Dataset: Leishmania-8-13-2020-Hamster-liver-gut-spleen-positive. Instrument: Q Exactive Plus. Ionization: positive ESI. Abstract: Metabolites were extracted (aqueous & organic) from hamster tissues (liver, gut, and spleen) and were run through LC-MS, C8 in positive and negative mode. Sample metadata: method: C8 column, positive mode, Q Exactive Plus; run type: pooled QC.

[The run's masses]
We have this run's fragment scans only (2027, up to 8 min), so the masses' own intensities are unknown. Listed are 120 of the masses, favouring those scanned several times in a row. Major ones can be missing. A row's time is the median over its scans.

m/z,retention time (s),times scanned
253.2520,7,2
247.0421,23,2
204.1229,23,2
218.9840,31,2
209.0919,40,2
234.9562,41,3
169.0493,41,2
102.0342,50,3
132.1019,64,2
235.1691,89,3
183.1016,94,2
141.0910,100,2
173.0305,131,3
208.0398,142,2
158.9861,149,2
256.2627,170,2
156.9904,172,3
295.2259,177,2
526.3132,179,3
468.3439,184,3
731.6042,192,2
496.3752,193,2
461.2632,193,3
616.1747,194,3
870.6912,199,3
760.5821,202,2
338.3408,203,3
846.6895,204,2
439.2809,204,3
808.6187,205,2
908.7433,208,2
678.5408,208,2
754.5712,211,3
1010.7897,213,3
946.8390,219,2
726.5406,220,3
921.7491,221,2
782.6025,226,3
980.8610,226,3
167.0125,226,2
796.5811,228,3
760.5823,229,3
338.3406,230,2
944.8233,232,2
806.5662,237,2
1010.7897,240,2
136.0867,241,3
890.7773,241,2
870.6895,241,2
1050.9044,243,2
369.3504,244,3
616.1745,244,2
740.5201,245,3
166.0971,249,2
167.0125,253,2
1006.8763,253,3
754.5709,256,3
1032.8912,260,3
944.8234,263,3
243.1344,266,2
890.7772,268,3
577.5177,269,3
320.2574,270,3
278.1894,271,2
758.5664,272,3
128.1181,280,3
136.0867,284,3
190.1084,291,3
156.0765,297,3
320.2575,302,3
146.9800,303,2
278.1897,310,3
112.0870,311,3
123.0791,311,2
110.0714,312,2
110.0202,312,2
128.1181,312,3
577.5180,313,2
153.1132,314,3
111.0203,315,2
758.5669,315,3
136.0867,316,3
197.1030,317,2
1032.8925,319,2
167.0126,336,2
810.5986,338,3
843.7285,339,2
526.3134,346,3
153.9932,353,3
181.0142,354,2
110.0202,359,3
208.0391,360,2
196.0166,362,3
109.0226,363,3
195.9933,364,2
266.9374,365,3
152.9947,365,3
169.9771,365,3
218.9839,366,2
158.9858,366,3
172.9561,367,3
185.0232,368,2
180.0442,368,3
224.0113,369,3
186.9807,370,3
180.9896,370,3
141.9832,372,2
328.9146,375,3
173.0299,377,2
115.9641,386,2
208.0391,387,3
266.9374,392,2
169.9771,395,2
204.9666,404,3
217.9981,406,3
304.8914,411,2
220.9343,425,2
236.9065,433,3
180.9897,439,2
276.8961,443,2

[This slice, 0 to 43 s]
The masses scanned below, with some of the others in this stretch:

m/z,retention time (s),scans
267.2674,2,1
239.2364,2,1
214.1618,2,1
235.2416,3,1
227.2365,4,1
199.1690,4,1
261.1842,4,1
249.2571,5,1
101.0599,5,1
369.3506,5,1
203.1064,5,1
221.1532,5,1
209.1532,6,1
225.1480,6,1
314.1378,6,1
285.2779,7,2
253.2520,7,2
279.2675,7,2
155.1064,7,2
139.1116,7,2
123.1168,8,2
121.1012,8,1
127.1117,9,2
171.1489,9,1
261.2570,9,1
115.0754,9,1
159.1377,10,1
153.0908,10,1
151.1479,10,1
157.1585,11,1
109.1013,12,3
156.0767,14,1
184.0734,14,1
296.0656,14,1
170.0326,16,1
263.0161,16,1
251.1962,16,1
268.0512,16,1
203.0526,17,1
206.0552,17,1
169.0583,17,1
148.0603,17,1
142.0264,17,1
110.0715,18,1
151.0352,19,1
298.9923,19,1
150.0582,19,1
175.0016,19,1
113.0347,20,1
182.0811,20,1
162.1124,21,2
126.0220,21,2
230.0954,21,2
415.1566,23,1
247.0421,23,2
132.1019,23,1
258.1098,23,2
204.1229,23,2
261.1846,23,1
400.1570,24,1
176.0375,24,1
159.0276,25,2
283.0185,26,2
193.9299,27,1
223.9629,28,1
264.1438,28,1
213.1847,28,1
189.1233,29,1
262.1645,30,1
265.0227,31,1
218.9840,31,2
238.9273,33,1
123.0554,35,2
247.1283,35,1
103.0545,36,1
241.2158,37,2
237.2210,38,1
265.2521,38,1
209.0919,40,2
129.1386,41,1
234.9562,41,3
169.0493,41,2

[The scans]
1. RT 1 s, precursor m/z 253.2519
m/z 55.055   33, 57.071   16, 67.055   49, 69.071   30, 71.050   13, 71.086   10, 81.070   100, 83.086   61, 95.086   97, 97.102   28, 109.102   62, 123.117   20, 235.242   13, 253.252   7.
Ion formula C17H33O+; adduct and structure open.
Peak formulas, by exact mass:
- 253.252 = C17H33O+ (precursor)
- 235.242 = C17H31+ loss of H2O
- 123.117 = C9H15+
- 109.102 = C8H13+
- 97.102 = C7H13+
- 95.086 = C7H11+
- 83.086 = C6H11+
- 81.070 = C6H9+
- 71.086 = C5H11+
- 71.050 = C4H7O+
- 69.071 = C5H9+
- 67.055 = C5H7+
- 57.071 = C4H9+
- 55.055 = C4H7+

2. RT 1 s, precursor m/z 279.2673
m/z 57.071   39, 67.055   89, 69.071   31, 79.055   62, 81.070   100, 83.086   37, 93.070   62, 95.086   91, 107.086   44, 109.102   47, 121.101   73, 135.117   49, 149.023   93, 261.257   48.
Ion formula C19H35O+; adduct and structure open.
Peak formulas, by exact mass:
- 261.257 = C19H33+ loss of H2O
- 135.117 = C10H15+
- 121.101 = C9H13+
- 109.102 = C8H13+
- 107.086 = C8H11+
- 95.086 = C7H11+
- 93.070 = C7H9+
- 83.086 = C6H11+
- 81.070 = C6H9+
- 79.055 = C6H7+
- 69.071 = C5H9+
- 67.055 = C5H7+
- 57.071 = C4H9+

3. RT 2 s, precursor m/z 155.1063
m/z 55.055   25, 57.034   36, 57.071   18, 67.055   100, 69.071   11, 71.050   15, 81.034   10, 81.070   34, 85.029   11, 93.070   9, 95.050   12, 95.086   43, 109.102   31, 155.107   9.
Ion C9H15O2+, likely [M+H]+ of C9H14O2; structure open.
Peak formulas, by exact mass:
- 155.107 = C9H15O2+ (precursor)
- 109.102 = C8H13+ loss of CH2O2
- 95.086 = C7H11+ loss of C2H4O2
- 95.050 = C6H7O+ loss of C3H8O
- 93.070 = C7H9+ loss of C2H6O2
- 85.029 = C4H5O2+ loss of C5H10
- 81.070 = C6H9+ loss of C3H6O2
- 81.034 = C5H5O+ loss of C4H10O
- 71.050 = C4H7O+ loss of C5H8O
- 69.071 = C5H9+ loss of C4H6O2
- 67.055 = C5H7+ loss of C4H8O2
- 57.071 = C4H9+ loss of C5H6O2
- 57.034 = C3H5O+ loss of C6H10O
- 55.055 = C4H7+

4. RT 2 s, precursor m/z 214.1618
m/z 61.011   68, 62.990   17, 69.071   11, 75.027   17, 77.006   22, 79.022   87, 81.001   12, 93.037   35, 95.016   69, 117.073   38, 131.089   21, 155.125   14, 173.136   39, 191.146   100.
Tentative composition C12H24NS+. The call may need more than this one scan. Much of the strong signal is not assigned to this ion.

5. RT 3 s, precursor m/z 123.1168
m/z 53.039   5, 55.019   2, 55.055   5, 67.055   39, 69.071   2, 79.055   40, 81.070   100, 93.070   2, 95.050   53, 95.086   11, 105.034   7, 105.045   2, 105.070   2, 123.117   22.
Ion formula C9H15+; adduct and structure open.
Peak formulas, by exact mass:
- 123.117 = C9H15+ (precursor)
- 95.086 = C7H11+ loss of C2H4
- 81.070 = C6H9+ loss of C3H6
- 79.055 = C6H7+ loss of C3H8
- 67.055 = C5H7+ loss of C4H8
- 55.055 = C4H7+ loss of C5H8
- 53.039 = C4H5+ loss of C5H10

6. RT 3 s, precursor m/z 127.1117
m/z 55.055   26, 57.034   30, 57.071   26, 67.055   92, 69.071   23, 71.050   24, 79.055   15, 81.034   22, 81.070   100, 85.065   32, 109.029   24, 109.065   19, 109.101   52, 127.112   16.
Ion C8H15O+, likely [M+H]+ of C8H14O; structure open.
Peak formulas, by exact mass:
- 127.112 = C8H15O+ (precursor)
- 109.101 = C8H13+ loss of H2O
- 85.065 = C5H9O+ loss of C3H6
- 81.070 = C6H9+ loss of C2H6O
- 79.055 = C6H7+
- 71.050 = C4H7O+ loss of C4H8
- 69.071 = C5H9+ loss of C3H6O
- 67.055 = C5H7+ loss of C3H8O
- 57.071 = C4H9+ loss of C4H6O
- 57.034 = C3H5O+ loss of C5H10
- 55.055 = C4H7+ loss of C4H8O

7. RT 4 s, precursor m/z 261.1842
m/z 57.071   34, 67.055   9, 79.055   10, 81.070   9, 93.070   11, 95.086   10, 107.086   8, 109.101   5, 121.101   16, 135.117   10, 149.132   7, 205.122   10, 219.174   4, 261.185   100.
Ion formula C17H25O2+; adduct and structure open.
Peak formulas, by exact mass:
- 261.185 = C17H25O2+ (precursor)
- 219.174 = C15H23O+ loss of C2H2O
- 205.122 = C13H17O2+ loss of C4H8
- 149.132 = C11H17+
- 135.117 = C10H15+
- 121.101 = C9H13+
- 109.101 = C8H13+
- 107.086 = C8H11+
- 95.086 = C7H11+
- 93.070 = C7H9+
- 81.070 = C6H9+
- 79.055 = C6H7+
- 67.055 = C5H7+
- 57.071 = C4H9+

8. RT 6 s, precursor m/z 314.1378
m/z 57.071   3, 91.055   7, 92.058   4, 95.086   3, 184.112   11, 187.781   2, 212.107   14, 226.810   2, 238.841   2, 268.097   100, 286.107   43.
[M+H]+ of C18H19NO4, probably Coumarin 314, CCOC(=O)c1cc2cc3c4c(c2oc1=O)CCCN4CCC3. Class: Coumarins and derivatives.
Structure candidates for C18H19NO4 [M+H]+, most likely first:
- Coumarin 314, CCOC(=O)c1cc2cc3c4c(c2oc1=O)CCCN4CCC3 90%
- not listed 10%
Peak formulas, by exact mass:
- 286.107 = C16H16NO4+ loss of C2H4
- 268.097 = C16H14NO3+ loss of C2H6O
- 212.107 = C14H14NO+
- 184.112 = C13H14N+
- 91.055 = C7H7+ benzyl/tropylium

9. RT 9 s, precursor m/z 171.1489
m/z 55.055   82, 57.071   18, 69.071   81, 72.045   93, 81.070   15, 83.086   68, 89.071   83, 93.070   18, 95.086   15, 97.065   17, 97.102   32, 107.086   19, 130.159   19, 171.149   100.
Ion C9H19N2O+, likely [M+H]+ of C9H18N2O; structure open. A better scan would help confirm this.
Structure candidates for C9H18N2O [M+H]+, most likely first:
- 3-Cyclohexyl-1,1-dimethylurea, CN(C)C(=O)NC1CCCCC1 28%
- not listed 72%
Peak formulas, by exact mass:
- 171.149 = C9H19N2O+ (precursor)
- 107.086 = C8H11+
- 97.102 = C7H13+ loss of C2H6N2O
- 97.065 = C6H9O+ loss of C3H10N2
- 95.086 = C7H11+ loss of C2H8N2O
- 93.070 = C7H9+
- 89.071 = C3H9N2O+ loss of C6H10
- 83.086 = C6H11+ loss of C3H8N2O
- 81.070 = C6H9+ loss of C3H10N2O
- 72.045 = C3H6NO+ loss of C6H13N
- 69.071 = C5H9+
- 57.071 = C4H9+
- 55.055 = C4H7+

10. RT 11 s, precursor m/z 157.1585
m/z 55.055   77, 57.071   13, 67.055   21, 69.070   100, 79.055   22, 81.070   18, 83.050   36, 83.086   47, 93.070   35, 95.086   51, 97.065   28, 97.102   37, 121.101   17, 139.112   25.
Ion C10H21O+, likely [M+H]+ of C10H20O; structure open.
Peak formulas, by exact mass:
- 97.102 = C7H13+ loss of C3H8O
- 95.086 = C7H11+
- 83.086 = C6H11+ loss of C4H10O
- 81.070 = C6H9+
- 69.070 = C5H9+ loss of C5H12O
- 67.055 = C5H7+
- 57.071 = C4H9+
- 55.055 = C4H7+

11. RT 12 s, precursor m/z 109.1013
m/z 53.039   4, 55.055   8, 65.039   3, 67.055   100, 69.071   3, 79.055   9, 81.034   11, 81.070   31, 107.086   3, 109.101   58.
Ion formula C8H13+; adduct and structure open.
Peak formulas, by exact mass:
- 109.101 = C8H13+ (precursor)
- 81.070 = C6H9+ loss of C2H4
- 79.055 = C6H7+ loss of C2H6
- 67.055 = C5H7+ loss of C3H6
- 55.055 = C4H7+ loss of C4H6

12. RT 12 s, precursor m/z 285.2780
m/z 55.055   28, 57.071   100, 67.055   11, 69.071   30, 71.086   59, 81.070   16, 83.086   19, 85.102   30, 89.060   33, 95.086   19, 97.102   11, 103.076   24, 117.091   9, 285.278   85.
[M+H]+ of C18H36O2; a weak lead is stearic acid, CCCCCCCCCCCCCCCCCC(=O)O or something close to it. Class: Fatty Acyls.
Peak formulas, by exact mass:
- 285.278 = C18H37O2+ (precursor)
- 117.091 = C6H13O2+
- 103.076 = C5H11O2+
- 97.102 = C7H13+
- 95.086 = C7H11+
- 85.102 = C6H13+
- 83.086 = C6H11+
- 81.070 = C6H9+
- 71.086 = C5H11+
- 69.071 = C5H9+
- 67.055 = C5H7+
- 57.071 = C4H9+
- 55.055 = C4H7+

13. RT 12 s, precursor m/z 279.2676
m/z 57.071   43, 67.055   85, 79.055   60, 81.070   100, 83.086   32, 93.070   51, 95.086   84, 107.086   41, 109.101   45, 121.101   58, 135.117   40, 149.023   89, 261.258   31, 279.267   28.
Ion formula C19H35O+; adduct and structure open.
Peak formulas, by exact mass:
- 279.267 = C19H35O+ (precursor)
- 261.258 = C19H33+ loss of H2O
- 135.117 = C10H15+
- 121.101 = C9H13+
- 109.101 = C8H13+
- 107.086 = C8H11+
- 95.086 = C7H11+
- 93.070 = C7H9+
- 83.086 = C6H11+
- 81.070 = C6H9+
- 79.055 = C6H7+
- 67.055 = C5H7+
- 57.071 = C4H9+

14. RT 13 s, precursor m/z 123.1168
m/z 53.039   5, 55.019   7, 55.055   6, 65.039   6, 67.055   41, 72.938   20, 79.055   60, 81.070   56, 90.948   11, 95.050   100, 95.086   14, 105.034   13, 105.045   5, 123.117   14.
Tentative composition C9H15+.
Peak formulas, by exact mass:
- 123.117 = C9H15+ (precursor)
- 95.086 = C7H11+ loss of C2H4
- 81.070 = C6H9+ loss of C3H6
- 79.055 = C6H7+ loss of C3H8
- 67.055 = C5H7+ loss of C4H8
- 65.039 = C5H5+ loss of C4H10
- 55.055 = C4H7+ loss of C5H8
- 53.039 = C4H5+ loss of C5H10

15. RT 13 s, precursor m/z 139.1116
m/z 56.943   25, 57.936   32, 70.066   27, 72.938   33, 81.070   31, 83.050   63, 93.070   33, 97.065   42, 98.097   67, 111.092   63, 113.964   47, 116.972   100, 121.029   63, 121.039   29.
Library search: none. No confident formula. Mass differences fit C3H6 to 97.065, C2H6O to 93.070, C4H8 to 83.050. Small ions: 111.092 C6H11N2+, 98.097 C6H12N+, 97.065 C6H9O+, 93.070 C7H9+, 83.050 C5H7O+, 81.070 C6H9+, 70.066 C4H8N+. Often a marker: 70.066 (proline immonium); isomers are possible.

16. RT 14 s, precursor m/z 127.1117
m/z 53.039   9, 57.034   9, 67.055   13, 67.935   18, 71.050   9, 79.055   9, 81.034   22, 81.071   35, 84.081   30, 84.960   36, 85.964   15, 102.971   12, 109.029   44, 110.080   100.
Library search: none. No confident formula. Mass differences fit C2H6O to 81.071. Small ions: 84.081 C5H10N+, 81.071 C6H9+, 71.050 C4H7O+, 67.055 C5H7+, 57.034 C3H5O+, 53.039 C4H5+. Often a marker: 84.081 (lysine or pipecolate immonium); isomers are possible.

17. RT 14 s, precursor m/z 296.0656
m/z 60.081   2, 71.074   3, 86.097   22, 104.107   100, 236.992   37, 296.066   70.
[M+K]+ of C8H20NO6P, probably Glycero-3-phosphocholine, C[N+](C)(C)CCOP(=O)([O-])OCC(O)CO. Class: Glycerophospholipids.
Structure candidates for C8H20NO6P [M+K]+, most likely first:
- Glycero-3-phosphocholine, C[N+](C)(C)CCOP(=O)([O-])OCC(O)CO 87%
- not listed 13%
Peak formulas, by exact mass:
- 296.066 = C8H20KNO6P+ (precursor)
- 236.992 = C5H11KO6P+ (*CCOP(=O)([O-])OCC(O)CO)
- 104.107 = C5H14NO+ choline
- 86.097 = C5H12N+

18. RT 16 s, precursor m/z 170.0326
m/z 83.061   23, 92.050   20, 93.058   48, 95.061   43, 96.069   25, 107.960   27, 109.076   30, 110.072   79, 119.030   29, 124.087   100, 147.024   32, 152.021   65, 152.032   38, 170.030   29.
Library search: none. No confident formula.

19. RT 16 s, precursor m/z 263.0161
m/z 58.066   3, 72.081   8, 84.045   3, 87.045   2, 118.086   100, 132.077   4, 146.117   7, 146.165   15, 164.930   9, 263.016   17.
Likely inorganic or metal-containing ion. A better scan would help confirm this.

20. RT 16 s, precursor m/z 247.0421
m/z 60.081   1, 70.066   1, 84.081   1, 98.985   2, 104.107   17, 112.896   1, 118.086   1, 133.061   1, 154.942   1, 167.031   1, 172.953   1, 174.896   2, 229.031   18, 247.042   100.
Ion C7H12NaO8+, likely [M+Na]+ of C7H12O8; structure open. A better scan would help confirm this.
Structure candidates for C7H12O8 [M+Na]+, most likely first:
- 2,3,5-trihydroxy-4-methoxyhexanedioic acid, COC(C(O)C(=O)O)C(O)C(O)C(=O)O 5%
- 2,3,4-trihydroxy-5-methoxyhexanedioic acid, COC(C(=O)O)C(O)C(O)C(O)C(=O)O (in silico) 3%
- 3,4,5,6-tetrahydroxy-3-methoxyoxane-2-carboxylic acid, COC1(O)C(C(=O)O)OC(O)C(O)C1O 3%
- not listed 89%
Peak formulas, by exact mass:
- 247.042 = C7H12NaO8+ (precursor)
- 229.031 = C7H10NaO7+ loss of H2O

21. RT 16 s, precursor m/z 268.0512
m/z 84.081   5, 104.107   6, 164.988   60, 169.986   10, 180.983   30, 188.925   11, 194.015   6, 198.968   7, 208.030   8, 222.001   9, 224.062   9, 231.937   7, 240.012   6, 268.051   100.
[M+K]+ of C9H15N3O2S, probably Ergothioneine, C[N+](C)(C)C(Cc1cnc([S-])[nH]1)C(=O)O. Class: Carboxylic acids and derivatives. This ion alone may not settle the call.
Peak formulas, by exact mass:
- 268.051 = C9H15KN3O2S+ (precursor)
- 224.062 = C8H15KN3S+ loss of CO2
- 208.030 = C7H11KN3S+ loss of C2H4O2
- 194.015 = C6H9KN3S+ loss of C3H6O2
- 180.983 = C5H6KN2OS+ loss of C4H9NO
- 164.988 = C5H6KN2S+
- 104.107 = C5H14NO+ choline
- 84.081 = C5H10N+

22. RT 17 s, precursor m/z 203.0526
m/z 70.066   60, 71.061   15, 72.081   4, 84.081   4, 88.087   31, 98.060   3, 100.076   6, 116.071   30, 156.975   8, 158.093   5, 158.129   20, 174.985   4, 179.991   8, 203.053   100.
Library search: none. No confident formula. Small ions: 98.060 C5H8NO+, 71.061 C3H7N2+.

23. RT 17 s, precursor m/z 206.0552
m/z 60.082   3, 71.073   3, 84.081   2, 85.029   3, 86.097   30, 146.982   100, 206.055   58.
[M+Na]+ of C5H14NO4P, probably Phosphocholine, C[N+](C)(C)CCOP(=O)([O-])O.
Structure candidates for C5H14NO4P [M+Na]+, most likely first:
- Phosphocholine, C[N+](C)(C)CCOP(=O)([O-])O 70%
- not listed 30%
Peak formulas, by exact mass:
- 206.055 = C5H14NNaO4P+ (precursor)
- 146.982 = C2H5NaO4P+ loss of C3H9N
- 86.097 = C5H12N+

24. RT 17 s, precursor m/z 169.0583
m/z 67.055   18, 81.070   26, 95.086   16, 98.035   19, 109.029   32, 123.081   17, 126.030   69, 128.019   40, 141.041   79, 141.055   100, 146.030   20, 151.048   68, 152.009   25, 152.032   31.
Ion formula C5H10N2NaO3+; adduct and structure open.

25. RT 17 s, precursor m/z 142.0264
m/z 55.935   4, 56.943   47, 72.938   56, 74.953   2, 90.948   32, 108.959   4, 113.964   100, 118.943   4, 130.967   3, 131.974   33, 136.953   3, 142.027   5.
Likely inorganic or metal-containing ion.

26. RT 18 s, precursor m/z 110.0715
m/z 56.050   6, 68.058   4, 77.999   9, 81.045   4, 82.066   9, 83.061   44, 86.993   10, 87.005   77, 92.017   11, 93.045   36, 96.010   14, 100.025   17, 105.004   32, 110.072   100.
Tentative composition C5H8N3+. A better scan would help confirm this.

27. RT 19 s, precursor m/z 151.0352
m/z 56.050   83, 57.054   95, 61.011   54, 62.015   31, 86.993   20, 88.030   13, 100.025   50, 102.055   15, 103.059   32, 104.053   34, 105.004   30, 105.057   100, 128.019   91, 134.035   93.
Probably not a sample metabolite as such: magnesium adduct ion, MgC5H7N2O2+. A better scan would help confirm this.

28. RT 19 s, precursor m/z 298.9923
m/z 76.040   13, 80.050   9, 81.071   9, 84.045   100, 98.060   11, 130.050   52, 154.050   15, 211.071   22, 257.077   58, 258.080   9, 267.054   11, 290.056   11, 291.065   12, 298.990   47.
Tentative composition C6H13KO9P+. Much of the strong signal is not assigned to this ion.

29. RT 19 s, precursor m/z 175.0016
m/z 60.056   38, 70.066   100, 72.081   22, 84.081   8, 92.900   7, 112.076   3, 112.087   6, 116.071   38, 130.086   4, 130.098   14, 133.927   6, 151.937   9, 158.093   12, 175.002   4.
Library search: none. No confident formula.

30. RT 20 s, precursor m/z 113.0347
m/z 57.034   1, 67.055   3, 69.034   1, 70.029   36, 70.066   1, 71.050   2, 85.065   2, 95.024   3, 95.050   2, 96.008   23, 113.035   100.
[M+H]+ of C4H4N2O2, probably Uracil, O=c1cc[nH]c(=O)[nH]1.
Structure candidates for C4H4N2O2 [M+H]+, most likely first:
- Uracil, O=c1cc[nH]c(=O)[nH]1 80%
- not listed 20%
Peak formulas, by exact mass:
- 113.035 = C4H5N2O2+ (precursor)
- 96.008 = C4H2NO2+ loss of NH3
- 95.024 = C4H3N2O+ loss of H2O
- 70.029 = C3H4NO+ loss of HNCO

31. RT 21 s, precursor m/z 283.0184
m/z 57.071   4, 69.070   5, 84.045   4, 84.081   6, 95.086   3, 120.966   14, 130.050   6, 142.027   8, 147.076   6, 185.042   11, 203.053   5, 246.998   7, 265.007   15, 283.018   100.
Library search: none. No confident formula. Mass differences fit 2 H2O to 246.998, HPO3 to 203.053, H3PO4 to 185.042, C6H10O5 to 120.966. Small ions: 69.070 C5H9+, 57.071 C4H9+.

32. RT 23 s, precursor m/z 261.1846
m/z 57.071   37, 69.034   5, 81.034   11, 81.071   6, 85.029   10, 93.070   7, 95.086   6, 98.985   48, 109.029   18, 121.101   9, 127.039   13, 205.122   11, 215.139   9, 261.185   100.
Ion formula C17H25O2+; adduct and structure open.
Structure candidates for C17H24O2 [M+H]+, most likely first:
- CC(=O)c1cc(C(C)(C)C)c(C=O)c(C(C)(C)C)c1 (in silico) 5%
- 3-(3,5-ditert-butyl-4-hydroxyphenyl)prop-1-en-1-one, CC(C)(C)c1cc(CC=C=O)cc(C(C)(C)C)c1O 5%
- not listed 90%
Peak formulas, by exact mass:
- 261.185 = C17H25O2+ (precursor)
- 205.122 = C13H17O2+ loss of C4H8
- 121.101 = C9H13+
- 109.029 = C6H5O2+
- 95.086 = C7H11+
- 93.070 = C7H9+
- 85.029 = C4H5O2+
- 81.071 = C6H9+
- 81.034 = C5H5O+
- 69.034 = C4H5O+
- 57.071 = C4H9+

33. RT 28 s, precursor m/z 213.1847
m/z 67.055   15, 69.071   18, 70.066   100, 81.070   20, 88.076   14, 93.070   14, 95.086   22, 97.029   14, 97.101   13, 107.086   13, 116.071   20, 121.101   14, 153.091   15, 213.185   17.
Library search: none. No confident formula. Small ions: 97.101 C7H13+, 95.086 C7H11+, 81.070 C6H9+, 69.071 C5H9+, 67.055 C5H7+.

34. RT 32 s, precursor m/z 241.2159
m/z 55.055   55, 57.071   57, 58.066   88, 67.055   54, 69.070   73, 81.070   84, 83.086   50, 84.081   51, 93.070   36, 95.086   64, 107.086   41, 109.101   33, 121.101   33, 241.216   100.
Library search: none. No confident formula. Small ions: 109.101 C8H13+, 95.086 C7H11+, 83.086 C6H11+, 81.070 C6H9+, 69.070 C5H9+, 67.055 C5H7+, 57.071 C4H9+, 55.055 C4H7+.

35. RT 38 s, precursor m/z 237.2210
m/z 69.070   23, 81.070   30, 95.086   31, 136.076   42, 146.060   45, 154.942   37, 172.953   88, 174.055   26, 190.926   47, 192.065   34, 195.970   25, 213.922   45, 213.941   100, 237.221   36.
Tentative composition C16H29O+. Much of the strong signal is not assigned to this ion.

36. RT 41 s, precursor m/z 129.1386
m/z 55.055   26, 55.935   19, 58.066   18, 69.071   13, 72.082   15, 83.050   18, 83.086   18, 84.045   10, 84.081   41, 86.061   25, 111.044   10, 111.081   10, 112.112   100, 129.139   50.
Ion C7H17N2+, likely [M+H]+ of C7H16N2; structure open. A better scan would help confirm this.
Peak formulas, by exact mass:
- 129.139 = C7H17N2+ (precursor)
- 112.112 = C7H14N+ loss of NH3
- 84.081 = C5H10N+ loss of C2H7N
- 83.086 = C6H11+ loss of CH6N2
- 72.082 = C4H10N+ loss of C3H7N
- 69.071 = C5H9+ loss of C2H8N2
- 58.066 = C3H8N+ loss of C4H9N
- 55.055 = C4H7+ loss of C3H10N2

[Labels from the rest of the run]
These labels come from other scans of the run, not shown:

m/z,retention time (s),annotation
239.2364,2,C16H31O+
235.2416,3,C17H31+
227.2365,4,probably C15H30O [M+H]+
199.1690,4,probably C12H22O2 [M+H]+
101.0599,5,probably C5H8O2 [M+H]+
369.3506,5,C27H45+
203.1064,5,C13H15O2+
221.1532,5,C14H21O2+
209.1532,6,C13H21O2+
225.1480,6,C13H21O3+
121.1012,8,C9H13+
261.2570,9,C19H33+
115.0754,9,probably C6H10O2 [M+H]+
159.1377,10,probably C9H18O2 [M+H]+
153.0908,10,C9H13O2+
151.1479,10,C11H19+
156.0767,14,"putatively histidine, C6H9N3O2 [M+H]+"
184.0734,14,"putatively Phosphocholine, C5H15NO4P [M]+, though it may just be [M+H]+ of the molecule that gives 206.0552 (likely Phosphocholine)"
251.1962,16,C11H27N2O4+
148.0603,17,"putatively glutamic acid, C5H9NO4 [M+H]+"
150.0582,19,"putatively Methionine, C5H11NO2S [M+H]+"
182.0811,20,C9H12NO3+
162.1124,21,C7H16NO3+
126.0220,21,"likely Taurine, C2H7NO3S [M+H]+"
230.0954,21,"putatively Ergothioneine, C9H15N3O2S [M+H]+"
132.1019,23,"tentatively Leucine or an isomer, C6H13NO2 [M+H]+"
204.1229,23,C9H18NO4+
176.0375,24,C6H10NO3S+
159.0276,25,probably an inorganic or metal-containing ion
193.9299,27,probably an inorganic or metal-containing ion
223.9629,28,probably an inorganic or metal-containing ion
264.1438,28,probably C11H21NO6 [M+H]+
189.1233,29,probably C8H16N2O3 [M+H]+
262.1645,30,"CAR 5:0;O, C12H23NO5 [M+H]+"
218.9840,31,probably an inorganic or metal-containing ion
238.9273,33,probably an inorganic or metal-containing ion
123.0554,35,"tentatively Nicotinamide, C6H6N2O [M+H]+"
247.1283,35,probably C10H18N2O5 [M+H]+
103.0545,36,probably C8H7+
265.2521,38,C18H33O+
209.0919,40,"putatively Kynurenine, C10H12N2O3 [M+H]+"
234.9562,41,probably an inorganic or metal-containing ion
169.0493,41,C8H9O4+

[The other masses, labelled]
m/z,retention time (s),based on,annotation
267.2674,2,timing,probably [M+H-H2O]+ of the molecule that gives 285.2779 (tentatively stearic acid or an isomer)
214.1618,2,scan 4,tentatively C12H24NS+ (the spectrum may be mixed)
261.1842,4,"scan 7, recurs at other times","C17H25O2+ (perhaps background, or a peak's tail)"
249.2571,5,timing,probably [M+H-2H2O]+ of the molecule that gives 285.2779 (tentatively stearic acid or an isomer)
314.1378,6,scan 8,"likely Coumarin 314, C18H19NO4 [M+H]+, usually a lab contaminant"
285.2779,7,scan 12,"tentatively stearic acid or an isomer, C18H36O2 [M+H]+"
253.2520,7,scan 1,C17H33O+
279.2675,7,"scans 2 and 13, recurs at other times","C19H35O+ (perhaps background, or a peak's tail)"
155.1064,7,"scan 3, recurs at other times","probably C9H14O2 [M+H]+ (perhaps background, or a peak's tail)"
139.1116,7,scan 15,unassigned
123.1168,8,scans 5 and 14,C9H15+
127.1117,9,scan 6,probably C8H14O [M+H]+
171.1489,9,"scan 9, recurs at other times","probably C9H18N2O [M+H]+ (perhaps background, or a peak's tail)"
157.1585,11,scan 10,probably C10H20O [M+H]+
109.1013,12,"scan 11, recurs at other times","C8H13+ (perhaps background, or a peak's tail)"
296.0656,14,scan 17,"likely Glycero-3-phosphocholine, C8H20NO6P [M+K]+"
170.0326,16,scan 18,unassigned
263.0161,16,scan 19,probably an inorganic or metal-containing ion
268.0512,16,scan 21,"likely Ergothioneine, C9H15N3O2S [M+K]+"
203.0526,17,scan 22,unassigned
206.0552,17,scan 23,"likely Phosphocholine, C5H14NO4P [M+Na]+"
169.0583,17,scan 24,probably C5H10N2NaO3+
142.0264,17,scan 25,probably an inorganic or metal-containing ion
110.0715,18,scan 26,tentatively C5H8N3+
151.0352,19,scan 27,probably a magnesium adduct ion
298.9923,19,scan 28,tentatively C6H13KO9P+ (the spectrum may be mixed)
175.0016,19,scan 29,unassigned
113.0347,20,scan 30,"likely Uracil, C4H4N2O2 [M+H]+"
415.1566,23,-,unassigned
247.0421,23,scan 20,probably C7H12O8 [M+Na]+
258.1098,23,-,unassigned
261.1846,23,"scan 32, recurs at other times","C17H25O2+ (perhaps background, or a peak's tail)"
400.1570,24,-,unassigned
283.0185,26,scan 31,unassigned
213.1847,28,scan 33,unassigned
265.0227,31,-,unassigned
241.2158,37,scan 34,unassigned
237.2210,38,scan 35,tentatively C16H29O+ (the spectrum may be mixed)
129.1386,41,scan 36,probably C7H16N2 [M+H]+

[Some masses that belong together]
- At 7 s, 3 masses probably come from one molecule, tentatively stearic acid or an isomer (C18H36O2): 285.2779 [M+H]+, 267.2674 [M+H-H2O]+ and 249.2571 [M+H-2H2O]+.